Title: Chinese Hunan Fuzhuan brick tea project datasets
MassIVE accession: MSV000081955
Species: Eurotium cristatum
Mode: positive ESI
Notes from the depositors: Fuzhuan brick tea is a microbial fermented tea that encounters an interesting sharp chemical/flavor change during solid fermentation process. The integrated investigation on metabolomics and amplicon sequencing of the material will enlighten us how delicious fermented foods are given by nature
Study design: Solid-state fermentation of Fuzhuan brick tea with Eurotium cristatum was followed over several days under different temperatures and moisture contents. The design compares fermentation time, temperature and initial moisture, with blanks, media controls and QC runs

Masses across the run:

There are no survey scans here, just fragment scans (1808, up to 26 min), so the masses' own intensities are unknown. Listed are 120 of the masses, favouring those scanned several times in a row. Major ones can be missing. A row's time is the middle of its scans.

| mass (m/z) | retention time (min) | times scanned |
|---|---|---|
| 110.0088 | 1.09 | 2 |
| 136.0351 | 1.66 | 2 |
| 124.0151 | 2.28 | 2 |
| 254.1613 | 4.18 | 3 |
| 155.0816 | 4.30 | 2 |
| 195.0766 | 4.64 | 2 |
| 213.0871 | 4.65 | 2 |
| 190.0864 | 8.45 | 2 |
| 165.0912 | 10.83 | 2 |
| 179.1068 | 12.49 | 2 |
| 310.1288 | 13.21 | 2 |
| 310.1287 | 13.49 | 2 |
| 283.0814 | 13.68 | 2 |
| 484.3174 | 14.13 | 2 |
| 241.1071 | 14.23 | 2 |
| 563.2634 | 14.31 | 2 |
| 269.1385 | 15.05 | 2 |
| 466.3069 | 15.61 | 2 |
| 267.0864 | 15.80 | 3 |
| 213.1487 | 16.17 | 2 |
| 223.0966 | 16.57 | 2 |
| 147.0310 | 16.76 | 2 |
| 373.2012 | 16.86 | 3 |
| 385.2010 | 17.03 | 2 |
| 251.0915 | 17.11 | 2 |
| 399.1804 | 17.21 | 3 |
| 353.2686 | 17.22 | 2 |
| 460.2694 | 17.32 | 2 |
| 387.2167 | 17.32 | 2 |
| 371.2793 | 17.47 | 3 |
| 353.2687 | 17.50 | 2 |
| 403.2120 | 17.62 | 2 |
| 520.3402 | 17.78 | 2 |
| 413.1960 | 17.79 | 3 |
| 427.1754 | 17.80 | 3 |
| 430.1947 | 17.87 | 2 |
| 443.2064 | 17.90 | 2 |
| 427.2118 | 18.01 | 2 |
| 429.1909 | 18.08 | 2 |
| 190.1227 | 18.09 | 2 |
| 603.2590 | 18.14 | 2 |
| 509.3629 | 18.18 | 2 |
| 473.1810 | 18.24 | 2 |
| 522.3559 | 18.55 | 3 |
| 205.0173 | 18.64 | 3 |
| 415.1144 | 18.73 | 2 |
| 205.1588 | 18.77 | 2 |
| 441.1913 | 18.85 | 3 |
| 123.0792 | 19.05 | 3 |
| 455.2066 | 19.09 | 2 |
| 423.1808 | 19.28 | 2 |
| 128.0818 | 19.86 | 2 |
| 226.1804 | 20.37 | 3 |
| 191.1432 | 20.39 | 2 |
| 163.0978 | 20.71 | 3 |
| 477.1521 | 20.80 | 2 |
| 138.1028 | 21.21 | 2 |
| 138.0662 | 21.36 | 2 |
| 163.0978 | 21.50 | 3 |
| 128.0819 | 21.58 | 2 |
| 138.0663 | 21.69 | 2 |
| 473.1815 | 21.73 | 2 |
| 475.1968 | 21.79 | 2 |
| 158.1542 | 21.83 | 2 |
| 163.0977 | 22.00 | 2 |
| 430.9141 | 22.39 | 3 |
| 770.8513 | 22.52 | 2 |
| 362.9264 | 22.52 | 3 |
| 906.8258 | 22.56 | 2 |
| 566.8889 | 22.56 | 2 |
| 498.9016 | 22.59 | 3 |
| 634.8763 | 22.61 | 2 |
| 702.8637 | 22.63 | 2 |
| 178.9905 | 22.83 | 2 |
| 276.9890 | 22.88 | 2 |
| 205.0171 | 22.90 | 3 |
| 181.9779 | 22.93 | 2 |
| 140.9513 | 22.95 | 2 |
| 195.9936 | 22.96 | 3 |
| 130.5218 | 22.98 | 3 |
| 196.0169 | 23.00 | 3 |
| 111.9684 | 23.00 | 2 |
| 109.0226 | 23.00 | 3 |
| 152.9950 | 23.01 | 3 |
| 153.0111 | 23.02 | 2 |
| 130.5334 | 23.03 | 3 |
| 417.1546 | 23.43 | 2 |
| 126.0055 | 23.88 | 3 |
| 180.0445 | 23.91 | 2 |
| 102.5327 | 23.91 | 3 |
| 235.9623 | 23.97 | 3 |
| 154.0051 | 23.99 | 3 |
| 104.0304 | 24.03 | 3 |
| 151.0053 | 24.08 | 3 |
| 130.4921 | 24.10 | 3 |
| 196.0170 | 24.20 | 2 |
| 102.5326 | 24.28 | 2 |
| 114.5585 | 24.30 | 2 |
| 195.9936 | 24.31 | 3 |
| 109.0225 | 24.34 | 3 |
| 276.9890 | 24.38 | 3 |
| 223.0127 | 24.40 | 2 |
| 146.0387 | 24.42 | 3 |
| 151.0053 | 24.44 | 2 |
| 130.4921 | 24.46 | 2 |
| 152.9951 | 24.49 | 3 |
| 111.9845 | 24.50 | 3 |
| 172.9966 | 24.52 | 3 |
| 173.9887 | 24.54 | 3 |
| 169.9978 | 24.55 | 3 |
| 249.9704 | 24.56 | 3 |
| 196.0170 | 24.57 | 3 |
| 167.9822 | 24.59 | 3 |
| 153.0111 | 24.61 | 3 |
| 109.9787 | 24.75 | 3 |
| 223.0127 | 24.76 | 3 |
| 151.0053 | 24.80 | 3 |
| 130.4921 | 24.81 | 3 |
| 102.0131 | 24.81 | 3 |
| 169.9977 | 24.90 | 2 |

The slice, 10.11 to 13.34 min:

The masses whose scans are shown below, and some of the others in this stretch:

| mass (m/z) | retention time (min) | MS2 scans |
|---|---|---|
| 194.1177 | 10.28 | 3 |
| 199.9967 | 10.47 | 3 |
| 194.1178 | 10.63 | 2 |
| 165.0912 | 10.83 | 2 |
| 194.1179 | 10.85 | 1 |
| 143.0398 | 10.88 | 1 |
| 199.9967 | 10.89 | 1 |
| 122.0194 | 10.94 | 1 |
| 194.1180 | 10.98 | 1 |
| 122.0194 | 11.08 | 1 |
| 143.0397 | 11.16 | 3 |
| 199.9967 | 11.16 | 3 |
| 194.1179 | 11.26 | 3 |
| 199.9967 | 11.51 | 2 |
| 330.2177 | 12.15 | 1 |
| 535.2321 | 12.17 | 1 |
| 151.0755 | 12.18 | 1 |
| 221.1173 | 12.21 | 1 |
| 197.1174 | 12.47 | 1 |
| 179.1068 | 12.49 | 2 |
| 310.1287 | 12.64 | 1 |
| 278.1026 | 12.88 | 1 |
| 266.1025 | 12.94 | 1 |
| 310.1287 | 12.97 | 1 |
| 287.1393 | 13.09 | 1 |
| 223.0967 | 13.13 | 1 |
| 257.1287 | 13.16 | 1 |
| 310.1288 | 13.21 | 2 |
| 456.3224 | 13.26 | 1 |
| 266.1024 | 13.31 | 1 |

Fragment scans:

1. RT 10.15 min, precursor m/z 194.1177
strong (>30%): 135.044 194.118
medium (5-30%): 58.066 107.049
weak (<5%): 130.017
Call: Likely formula C11H16NO2 ([M]+, ion C11H16NO2+).
Annotated peaks: 194.118: C11H16NO2+ (precursor) | 135.044: C8H7O2+ (loss of C3H9N) | 107.049: C7H7O+ (loss of C4H9NO) | 58.066: C3H8N+
Chance of each structure for C11H16NO2 [M]+: (4-carboxyphenyl)methyl-trimethylazanium, C[N+](C)(C)Cc1ccc(C(=O)O)cc1 (0.57) | (3-carboxyphenyl)methyl-trimethylazanium, C[N+](C)(C)Cc1cccc(C(=O)O)c1 (0.06) | none of these (0.37)

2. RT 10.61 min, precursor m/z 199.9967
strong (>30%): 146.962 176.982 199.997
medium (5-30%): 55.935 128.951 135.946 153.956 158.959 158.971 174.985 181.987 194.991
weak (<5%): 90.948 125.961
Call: Reads as inorganic or metal-containing ion.

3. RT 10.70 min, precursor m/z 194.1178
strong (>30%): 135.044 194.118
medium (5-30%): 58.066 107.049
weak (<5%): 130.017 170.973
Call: Likely formula C11H16NO2 ([M]+, ion C11H16NO2+).
Annotated peaks: 194.118: C11H16NO2+ (precursor) | 135.044: C8H7O2+ (loss of C3H9N) | 107.049: C7H7O+ (loss of C4H9NO) | 58.066: C3H8N+
Chance of each structure for C11H16NO2 [M]+: (4-carboxyphenyl)methyl-trimethylazanium, C[N+](C)(C)Cc1ccc(C(=O)O)cc1 (0.57) | (3-carboxyphenyl)methyl-trimethylazanium, C[N+](C)(C)Cc1cccc(C(=O)O)c1 (0.06) | none of these (0.37)

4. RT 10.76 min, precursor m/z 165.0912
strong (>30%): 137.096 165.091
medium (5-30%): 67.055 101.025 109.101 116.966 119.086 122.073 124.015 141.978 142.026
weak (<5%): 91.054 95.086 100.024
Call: Likely formula C10H12O2 ([M+H]+, ion C10H13O2+).
Annotated peaks: 165.091: C10H13O2+ (precursor) | 137.096: C9H13O+ (loss of CO) | 122.073: C8H10O+• | 119.086: C9H11+ (loss of CH2O2) | 109.101: C8H13+ (loss of C2O2) | 95.086: C7H11+ (loss of C3H2O2) | 91.054: C7H7+ (loss of C3H6O2) | 67.055: C5H7+ (loss of C5H6O2)
Chance of each structure for C10H12O2 [M+H]+: 3,6-dimethyl-5,6-dihydro-4H-2-benzofuran-1-one, CC1=C2CCC(C)C=C2C(=O)O1 (0.13) | (2,3,5-trimethylphenyl) formate, Cc1cc(C)c(C)c(OC=O)c1 (0.07) | 2,5,5-trimethyl-4H-cyclopenta[b]furan-6-one, Cc1cc2c(o1)C(=O)C(C)(C)C2 (0.06) | 3,7-dimethyl-5,6-dihydro-4H-1-benzofuran-2-one, CC1=C2OC(=O)C(C)=C2CCC1 (0.04) | none of these (0.70)

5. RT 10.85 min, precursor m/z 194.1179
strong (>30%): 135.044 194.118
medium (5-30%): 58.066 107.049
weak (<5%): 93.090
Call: Likely formula C11H16NO2 ([M]+, ion C11H16NO2+).
Annotated peaks: 194.118: C11H16NO2+ (precursor) | 135.044: C8H7O2+ (loss of C3H9N) | 107.049: C7H7O+ (loss of C4H9NO) | 58.066: C3H8N+
Chance of each structure for C11H16NO2 [M]+: (4-carboxyphenyl)methyl-trimethylazanium, C[N+](C)(C)Cc1ccc(C(=O)O)cc1 (0.57) | (3-carboxyphenyl)methyl-trimethylazanium, C[N+](C)(C)Cc1cccc(C(=O)O)c1 (0.06) | none of these (0.37)

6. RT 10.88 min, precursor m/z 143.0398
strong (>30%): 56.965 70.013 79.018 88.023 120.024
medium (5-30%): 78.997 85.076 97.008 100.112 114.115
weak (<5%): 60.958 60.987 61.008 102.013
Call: Unassigned.

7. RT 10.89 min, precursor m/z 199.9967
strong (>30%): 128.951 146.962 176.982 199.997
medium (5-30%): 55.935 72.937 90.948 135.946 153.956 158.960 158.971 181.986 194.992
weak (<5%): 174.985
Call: Reads as inorganic or metal-containing ion.

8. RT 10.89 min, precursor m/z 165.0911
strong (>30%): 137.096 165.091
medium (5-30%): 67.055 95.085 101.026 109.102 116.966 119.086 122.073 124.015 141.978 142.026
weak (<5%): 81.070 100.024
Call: Likely formula C10H12O2 ([M+H]+, ion C10H13O2+).
Annotated peaks: 165.091: C10H13O2+ (precursor) | 137.096: C9H13O+ (loss of CO) | 122.073: C8H10O+• | 119.086: C9H11+ (loss of CH2O2) | 109.102: C8H13+ (loss of C2O2) | 95.085: C7H11+ (loss of C3H2O2) | 81.070: C6H9+ (loss of C4H4O2) | 67.055: C5H7+ (loss of C5H6O2)
Chance of each structure for C10H12O2 [M+H]+: (2,3,5-trimethylphenyl) formate, Cc1cc(C)c(C)c(OC=O)c1 (0.13) | 4a,5,8,8a-tetrahydro-4H-chromene-4-carbaldehyde, O=CC1C=COC2CC=CCC12 (0.08) | 2,5,5-trimethyl-4H-cyclopenta[b]furan-6-one, Cc1cc2c(o1)C(=O)C(C)(C)C2 (0.08) | CC1=C2CCC(C)C=C2OC1=O (0.07) | none of these (0.64)

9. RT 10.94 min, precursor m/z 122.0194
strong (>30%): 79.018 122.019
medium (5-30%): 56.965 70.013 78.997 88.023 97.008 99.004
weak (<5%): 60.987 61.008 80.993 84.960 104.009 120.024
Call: Neutral losses: H2O to 104.009.

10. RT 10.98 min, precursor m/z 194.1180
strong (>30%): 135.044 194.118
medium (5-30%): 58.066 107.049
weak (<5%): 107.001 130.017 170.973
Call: Likely formula C11H16NO2 ([M]+, ion C11H16NO2+).
Annotated peaks: 194.118: C11H16NO2+ (precursor) | 135.044: C8H7O2+ (loss of C3H9N) | 107.049: C7H7O+ (loss of C4H9NO) | 58.066: C3H8N+
Chance of each structure for C11H16NO2 [M]+: (4-carboxyphenyl)methyl-trimethylazanium, C[N+](C)(C)Cc1ccc(C(=O)O)cc1 (0.57) | (3-carboxyphenyl)methyl-trimethylazanium, C[N+](C)(C)Cc1cccc(C(=O)O)c1 (0.06) | none of these (0.37)

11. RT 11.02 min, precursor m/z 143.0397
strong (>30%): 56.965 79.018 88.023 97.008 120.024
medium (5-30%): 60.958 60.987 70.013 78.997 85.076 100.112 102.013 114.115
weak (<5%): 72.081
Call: Unknown.

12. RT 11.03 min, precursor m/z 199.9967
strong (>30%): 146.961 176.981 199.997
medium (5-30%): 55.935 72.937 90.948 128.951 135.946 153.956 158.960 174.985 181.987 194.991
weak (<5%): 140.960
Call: Reads as inorganic or metal-containing ion.

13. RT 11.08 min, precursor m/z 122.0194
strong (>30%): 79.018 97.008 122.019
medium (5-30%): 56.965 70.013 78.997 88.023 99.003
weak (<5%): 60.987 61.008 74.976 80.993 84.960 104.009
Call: Neutral losses: H2O to 104.009.

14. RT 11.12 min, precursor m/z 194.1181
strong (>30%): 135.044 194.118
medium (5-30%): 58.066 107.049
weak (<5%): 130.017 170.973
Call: Likely formula C11H16NO2 ([M]+, ion C11H16NO2+).
Annotated peaks: 194.118: C11H16NO2+ (precursor) | 135.044: C8H7O2+ (loss of C3H9N) | 107.049: C7H7O+ (loss of C4H9NO) | 58.066: C3H8N+
Chance of each structure for C11H16NO2 [M]+: (4-carboxyphenyl)methyl-trimethylazanium, C[N+](C)(C)Cc1ccc(C(=O)O)cc1 (0.57) | (3-carboxyphenyl)methyl-trimethylazanium, C[N+](C)(C)Cc1cccc(C(=O)O)c1 (0.06) | none of these (0.37)

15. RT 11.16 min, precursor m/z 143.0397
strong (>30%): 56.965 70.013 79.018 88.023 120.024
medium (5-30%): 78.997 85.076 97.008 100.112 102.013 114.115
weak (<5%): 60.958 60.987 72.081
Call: Unknown.

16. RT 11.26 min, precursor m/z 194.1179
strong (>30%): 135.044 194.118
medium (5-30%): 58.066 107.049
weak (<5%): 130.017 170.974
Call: Likely formula C11H16NO2 ([M]+, ion C11H16NO2+).
Annotated peaks: 194.118: C11H16NO2+ (precursor) | 135.044: C8H7O2+ (loss of C3H9N) | 107.049: C7H7O+ (loss of C4H9NO) | 58.066: C3H8N+
Chance of each structure for C11H16NO2 [M]+: (4-carboxyphenyl)methyl-trimethylazanium, C[N+](C)(C)Cc1ccc(C(=O)O)cc1 (0.57) | (3-carboxyphenyl)methyl-trimethylazanium, C[N+](C)(C)Cc1cccc(C(=O)O)c1 (0.06) | none of these (0.37)

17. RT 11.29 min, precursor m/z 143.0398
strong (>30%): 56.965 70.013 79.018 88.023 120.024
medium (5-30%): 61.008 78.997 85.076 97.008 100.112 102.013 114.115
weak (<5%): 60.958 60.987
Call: Unknown.

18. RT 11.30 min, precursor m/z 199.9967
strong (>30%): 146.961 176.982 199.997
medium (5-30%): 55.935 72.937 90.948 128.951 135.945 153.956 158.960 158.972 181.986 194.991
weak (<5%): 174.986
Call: Reads as inorganic or metal-containing ion.

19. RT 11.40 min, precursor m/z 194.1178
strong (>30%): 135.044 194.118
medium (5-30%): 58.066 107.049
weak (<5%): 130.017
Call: Likely formula C11H16NO2 ([M]+, ion C11H16NO2+).
Annotated peaks: 194.118: C11H16NO2+ (precursor) | 135.044: C8H7O2+ (loss of C3H9N) | 107.049: C7H7O+ (loss of C4H9NO) | 58.066: C3H8N+
Chance of each structure for C11H16NO2 [M]+: (4-carboxyphenyl)methyl-trimethylazanium, C[N+](C)(C)Cc1ccc(C(=O)O)cc1 (0.57) | (3-carboxyphenyl)methyl-trimethylazanium, C[N+](C)(C)Cc1cccc(C(=O)O)c1 (0.06) | none of these (0.37)

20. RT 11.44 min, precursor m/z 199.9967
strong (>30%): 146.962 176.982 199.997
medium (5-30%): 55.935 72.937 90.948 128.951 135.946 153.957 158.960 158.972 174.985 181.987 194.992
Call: Reads as inorganic or metal-containing ion.

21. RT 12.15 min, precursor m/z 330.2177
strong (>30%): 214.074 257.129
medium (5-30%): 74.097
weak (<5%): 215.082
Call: Ion formula probably C19H28N3O2+.
Annotated peaks: 257.129: C15H17N2O2+ (loss of C4H11N) | 214.074: C12H10N2O2+• | 74.097: C4H12N+

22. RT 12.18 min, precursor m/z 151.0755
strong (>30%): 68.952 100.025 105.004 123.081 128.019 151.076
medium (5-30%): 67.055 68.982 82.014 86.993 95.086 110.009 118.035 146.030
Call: Ion formula probably C9H11O2+. Some main peaks are unassigned, so the spectrum may be mixed.

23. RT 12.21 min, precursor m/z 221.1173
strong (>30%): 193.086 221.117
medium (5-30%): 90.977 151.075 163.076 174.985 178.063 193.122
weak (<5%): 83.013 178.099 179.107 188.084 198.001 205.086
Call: Likely formula C13H16O3 ([M+H]+, ion C13H17O3+).
Annotated peaks: 221.117: C13H17O3+ (precursor) | 205.086: C12H13O3+ (loss of CH4) | 193.122: C12H17O2+ (loss of CO) | 193.086: C11H13O3+ (loss of C2H4) | 179.107: C11H15O2+ (loss of C2H2O) | 178.063: C10H10O3+• | 163.076: C10H11O2+ (loss of C3H6O) | 151.075: C9H11O2+ (loss of C4H6O)
Chance of each structure for C13H16O3 [M+H]+: 6-hydroxy-2,5,7,8-tetramethyl-2,3-dihydrochromen-4-one, Cc1c(C)c2c(c(C)c1O)C(=O)CC(C)O2 (0.17) | Cc1c2c(c(O)c3c1OC(C)C3)OC(C)C2 (0.04) | 2,5,7,8-tetramethyl-4-methylidene-1,3-benzodioxin-6-ol, C=C1OC(C)Oc2c(C)c(C)c(O)c(C)c21 (0.03) | none of these (0.76)

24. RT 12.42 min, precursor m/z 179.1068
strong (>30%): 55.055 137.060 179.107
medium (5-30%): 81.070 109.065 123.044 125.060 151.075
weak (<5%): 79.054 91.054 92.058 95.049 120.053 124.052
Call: The ion is C11H15O2+.
Annotated peaks: 179.107: C11H15O2+ (precursor) | 151.075: C9H11O2+ (loss of C2H4) | 137.060: C8H9O2+ (loss of C3H6) | 125.060: C7H9O2+ (loss of C4H6) | 123.044: C7H7O2+ (loss of C4H8) | 109.065: C7H9O+ (loss of C4H6O) | 91.054: C7H7+ (loss of C4H8O2) | 81.070: C6H9+ (loss of C5H6O2) | 55.055: C4H7+

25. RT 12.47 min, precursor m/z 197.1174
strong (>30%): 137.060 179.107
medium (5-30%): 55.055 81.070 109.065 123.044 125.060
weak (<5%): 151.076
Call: Likely formula C11H16O3 ([M+H]+, ion C11H17O3+). Likely class: Phenol ethers.
Annotated peaks: 179.107: C11H15O2+ (loss of H2O) | 151.076: C9H11O2+ (loss of C2H6O) | 137.060: C8H9O2+ (loss of C3H8O) | 125.060: C7H9O2+ (loss of C4H8O) | 123.044: C7H7O2+ (loss of C4H10O) | 109.065: C7H9O+ (loss of C4H8O2) | 81.070: C6H9+ | 55.055: C4H7+
Chance of each structure for C11H16O3 [M+H]+: 1-(4-methoxyphenoxy)butan-2-ol, CCC(O)COc1ccc(OC)cc1 (0.12) | 4-(4-methoxyphenoxy)butan-2-ol, COc1ccc(OCCC(C)O)cc1 (0.04) | none of these (0.84)

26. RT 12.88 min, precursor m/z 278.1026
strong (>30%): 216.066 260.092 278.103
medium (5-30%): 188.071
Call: Likely formula C14H15NO5 ([M+H]+, ion C14H16NO5+).
Annotated peaks: 278.103: C14H16NO5+ (precursor) | 260.092: C14H14NO4+ (loss of H2O) | 216.066: C12H10NO3+ (loss of C2H6O2) | 188.071: C11H10NO2+ (loss of C3H6O3)
Chance of each structure for C14H15NO5 [M+H]+: COc1cc(C)c2c(c1)c(=O)c(C(=O)O)cn2CCO (0.12) | none of these (0.88)

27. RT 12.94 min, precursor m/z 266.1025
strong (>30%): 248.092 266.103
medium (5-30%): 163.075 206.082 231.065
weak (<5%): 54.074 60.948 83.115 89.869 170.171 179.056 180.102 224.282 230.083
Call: The ion is C13H16NO5+.
Annotated peaks: 266.103: C13H16NO5+ (precursor) | 248.092: C13H14NO4+ (loss of H2O) | 231.065: C13H11O4+ (loss of H2O + NH3) | 206.082: C11H12NO3+ (loss of C2H4O2) | 180.102: C10H14NO2+ (loss of C3H2O3) | 163.075: C10H11O2+
Chance of each structure for C13H15NO5 [M+H]+: O=C(O)CC(=O)NCCc1ccc2c(c1)OCCO2 (0.07) | nigerloxin, CC=Cc1c(C)c(OC)c(C(=O)O)c(C(N)=O)c1O (0.07) | none of these (0.86)

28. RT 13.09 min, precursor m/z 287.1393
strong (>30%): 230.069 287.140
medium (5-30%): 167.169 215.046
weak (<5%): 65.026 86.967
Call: Likely formula C16H18N2O3 ([M+H]+, ion C16H19N2O3+).
Annotated peaks: 287.140: C16H19N2O3+ (precursor) | 230.069: C12H10N2O3+• | 215.046: C11H7N2O3+ (loss of C5H12) | 65.026: C4H3N+•

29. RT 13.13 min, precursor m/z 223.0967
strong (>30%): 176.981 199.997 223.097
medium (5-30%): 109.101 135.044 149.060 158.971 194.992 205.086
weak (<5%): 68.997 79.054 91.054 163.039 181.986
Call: Likely formula C12H14O4 ([M+H]+, ion C12H15O4+).

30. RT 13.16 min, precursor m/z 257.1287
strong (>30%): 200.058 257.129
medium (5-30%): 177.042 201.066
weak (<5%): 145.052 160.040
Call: The ion is C15H17N2O2+.
Annotated peaks: 257.129: C15H17N2O2+ (precursor) | 201.066: C11H9N2O2+ (loss of C4H8) | 200.058: C11H8N2O2+• | 160.040: C9H6NO2+ (loss of C6H11N)

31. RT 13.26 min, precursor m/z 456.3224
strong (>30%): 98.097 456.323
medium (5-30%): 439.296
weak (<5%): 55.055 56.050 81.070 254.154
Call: The ion is C27H42N3O3+.
Annotated peaks: 456.323: C27H42N3O3+ (precursor) | 439.296: C27H39N2O3+ (loss of NH3) | 98.097: C6H12N+

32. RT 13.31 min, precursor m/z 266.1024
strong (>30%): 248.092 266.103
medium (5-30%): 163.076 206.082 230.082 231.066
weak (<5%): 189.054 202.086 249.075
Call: The ion is C13H16NO5+.
Annotated peaks: 266.103: C13H16NO5+ (precursor) | 248.092: C13H14NO4+ (loss of H2O) | 231.066: C13H11O4+ (loss of H2O + NH3) | 230.082: C13H12NO3+ (loss of 2 H2O) | 206.082: C11H12NO3+ (loss of C2H4O2) | 202.086: C12H12NO2+ (loss of CH2O2 + H2O) | 189.054: C11H9O3+ (loss of C2H7NO2) | 163.076: C10H11O2+
Chance of each structure for C13H15NO5 [M+H]+: O=C(O)CC(=O)NCCc1ccc2c(c1)OCCO2 (0.07) | nigerloxin, CC=Cc1c(C)c(OC)c(C(=O)O)c(C(N)=O)c1O (0.07) | none of these (0.86)

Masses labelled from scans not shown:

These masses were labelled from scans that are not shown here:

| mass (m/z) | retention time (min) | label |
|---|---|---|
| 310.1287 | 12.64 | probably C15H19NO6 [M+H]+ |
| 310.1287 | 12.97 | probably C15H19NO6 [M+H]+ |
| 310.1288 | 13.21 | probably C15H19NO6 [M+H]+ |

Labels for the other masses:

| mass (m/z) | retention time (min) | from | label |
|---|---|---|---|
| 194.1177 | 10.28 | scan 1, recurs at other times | probably C11H16NO2 [M]+ (perhaps background, or a peak's tail) |
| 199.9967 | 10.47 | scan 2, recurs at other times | probably an inorganic or metal-containing ion (perhaps background, or a peak's tail) |
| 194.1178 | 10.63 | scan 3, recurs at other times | probably C11H16NO2 [M]+ (perhaps background, or a peak's tail) |
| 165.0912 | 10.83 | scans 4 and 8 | probably C10H12O2 [M+H]+ |
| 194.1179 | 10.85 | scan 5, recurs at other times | probably C11H16NO2 [M]+ (perhaps background, or a peak's tail) |
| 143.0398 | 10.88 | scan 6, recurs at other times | unknown (perhaps background, or a peak's tail) |
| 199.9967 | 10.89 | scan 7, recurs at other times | probably an inorganic or metal-containing ion (perhaps background, or a peak's tail) |
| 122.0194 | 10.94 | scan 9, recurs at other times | unknown (perhaps background, or a peak's tail) |
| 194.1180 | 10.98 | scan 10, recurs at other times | probably C11H16NO2 [M]+ (perhaps background, or a peak's tail) |
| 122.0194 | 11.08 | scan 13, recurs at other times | unknown (perhaps background, or a peak's tail) |
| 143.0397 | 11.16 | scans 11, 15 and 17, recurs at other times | unknown (perhaps background, or a peak's tail) |
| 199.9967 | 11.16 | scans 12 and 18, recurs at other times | probably an inorganic or metal-containing ion (perhaps background, or a peak's tail) |
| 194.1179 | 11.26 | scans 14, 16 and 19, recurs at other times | probably C11H16NO2 [M]+ (perhaps background, or a peak's tail) |
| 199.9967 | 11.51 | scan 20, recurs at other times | probably an inorganic or metal-containing ion (perhaps background, or a peak's tail) |
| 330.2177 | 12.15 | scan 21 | tentatively C19H28N3O2+ |
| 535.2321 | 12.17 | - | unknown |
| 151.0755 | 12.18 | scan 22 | tentatively C9H11O2+ (the spectrum may be mixed) |
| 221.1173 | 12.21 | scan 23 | probably C13H16O3 [M+H]+ |
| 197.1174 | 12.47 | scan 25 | probably C11H16O3 [M+H]+ |
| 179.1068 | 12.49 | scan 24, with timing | probably [M+H-H2O]+ of the molecule that gives 197.1174 (C11H16O3) |
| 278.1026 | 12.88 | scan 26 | probably C14H15NO5 [M+H]+ |
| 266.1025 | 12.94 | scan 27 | C13H16NO5+ |
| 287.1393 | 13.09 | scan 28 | probably C16H18N2O3 [M+H]+ |
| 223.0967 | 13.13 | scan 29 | probably C12H14O4 [M+H]+ |
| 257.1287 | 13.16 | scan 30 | C15H17N2O2+ |
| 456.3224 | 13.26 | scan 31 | C27H42N3O3+ |
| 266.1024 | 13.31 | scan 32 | C13H16NO5+ |

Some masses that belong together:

- At 12.47 min, 2 masses probably come from one molecule, C11H16O3: 197.1174 [M+H]+ and 179.1068 [M+H-H2O]+.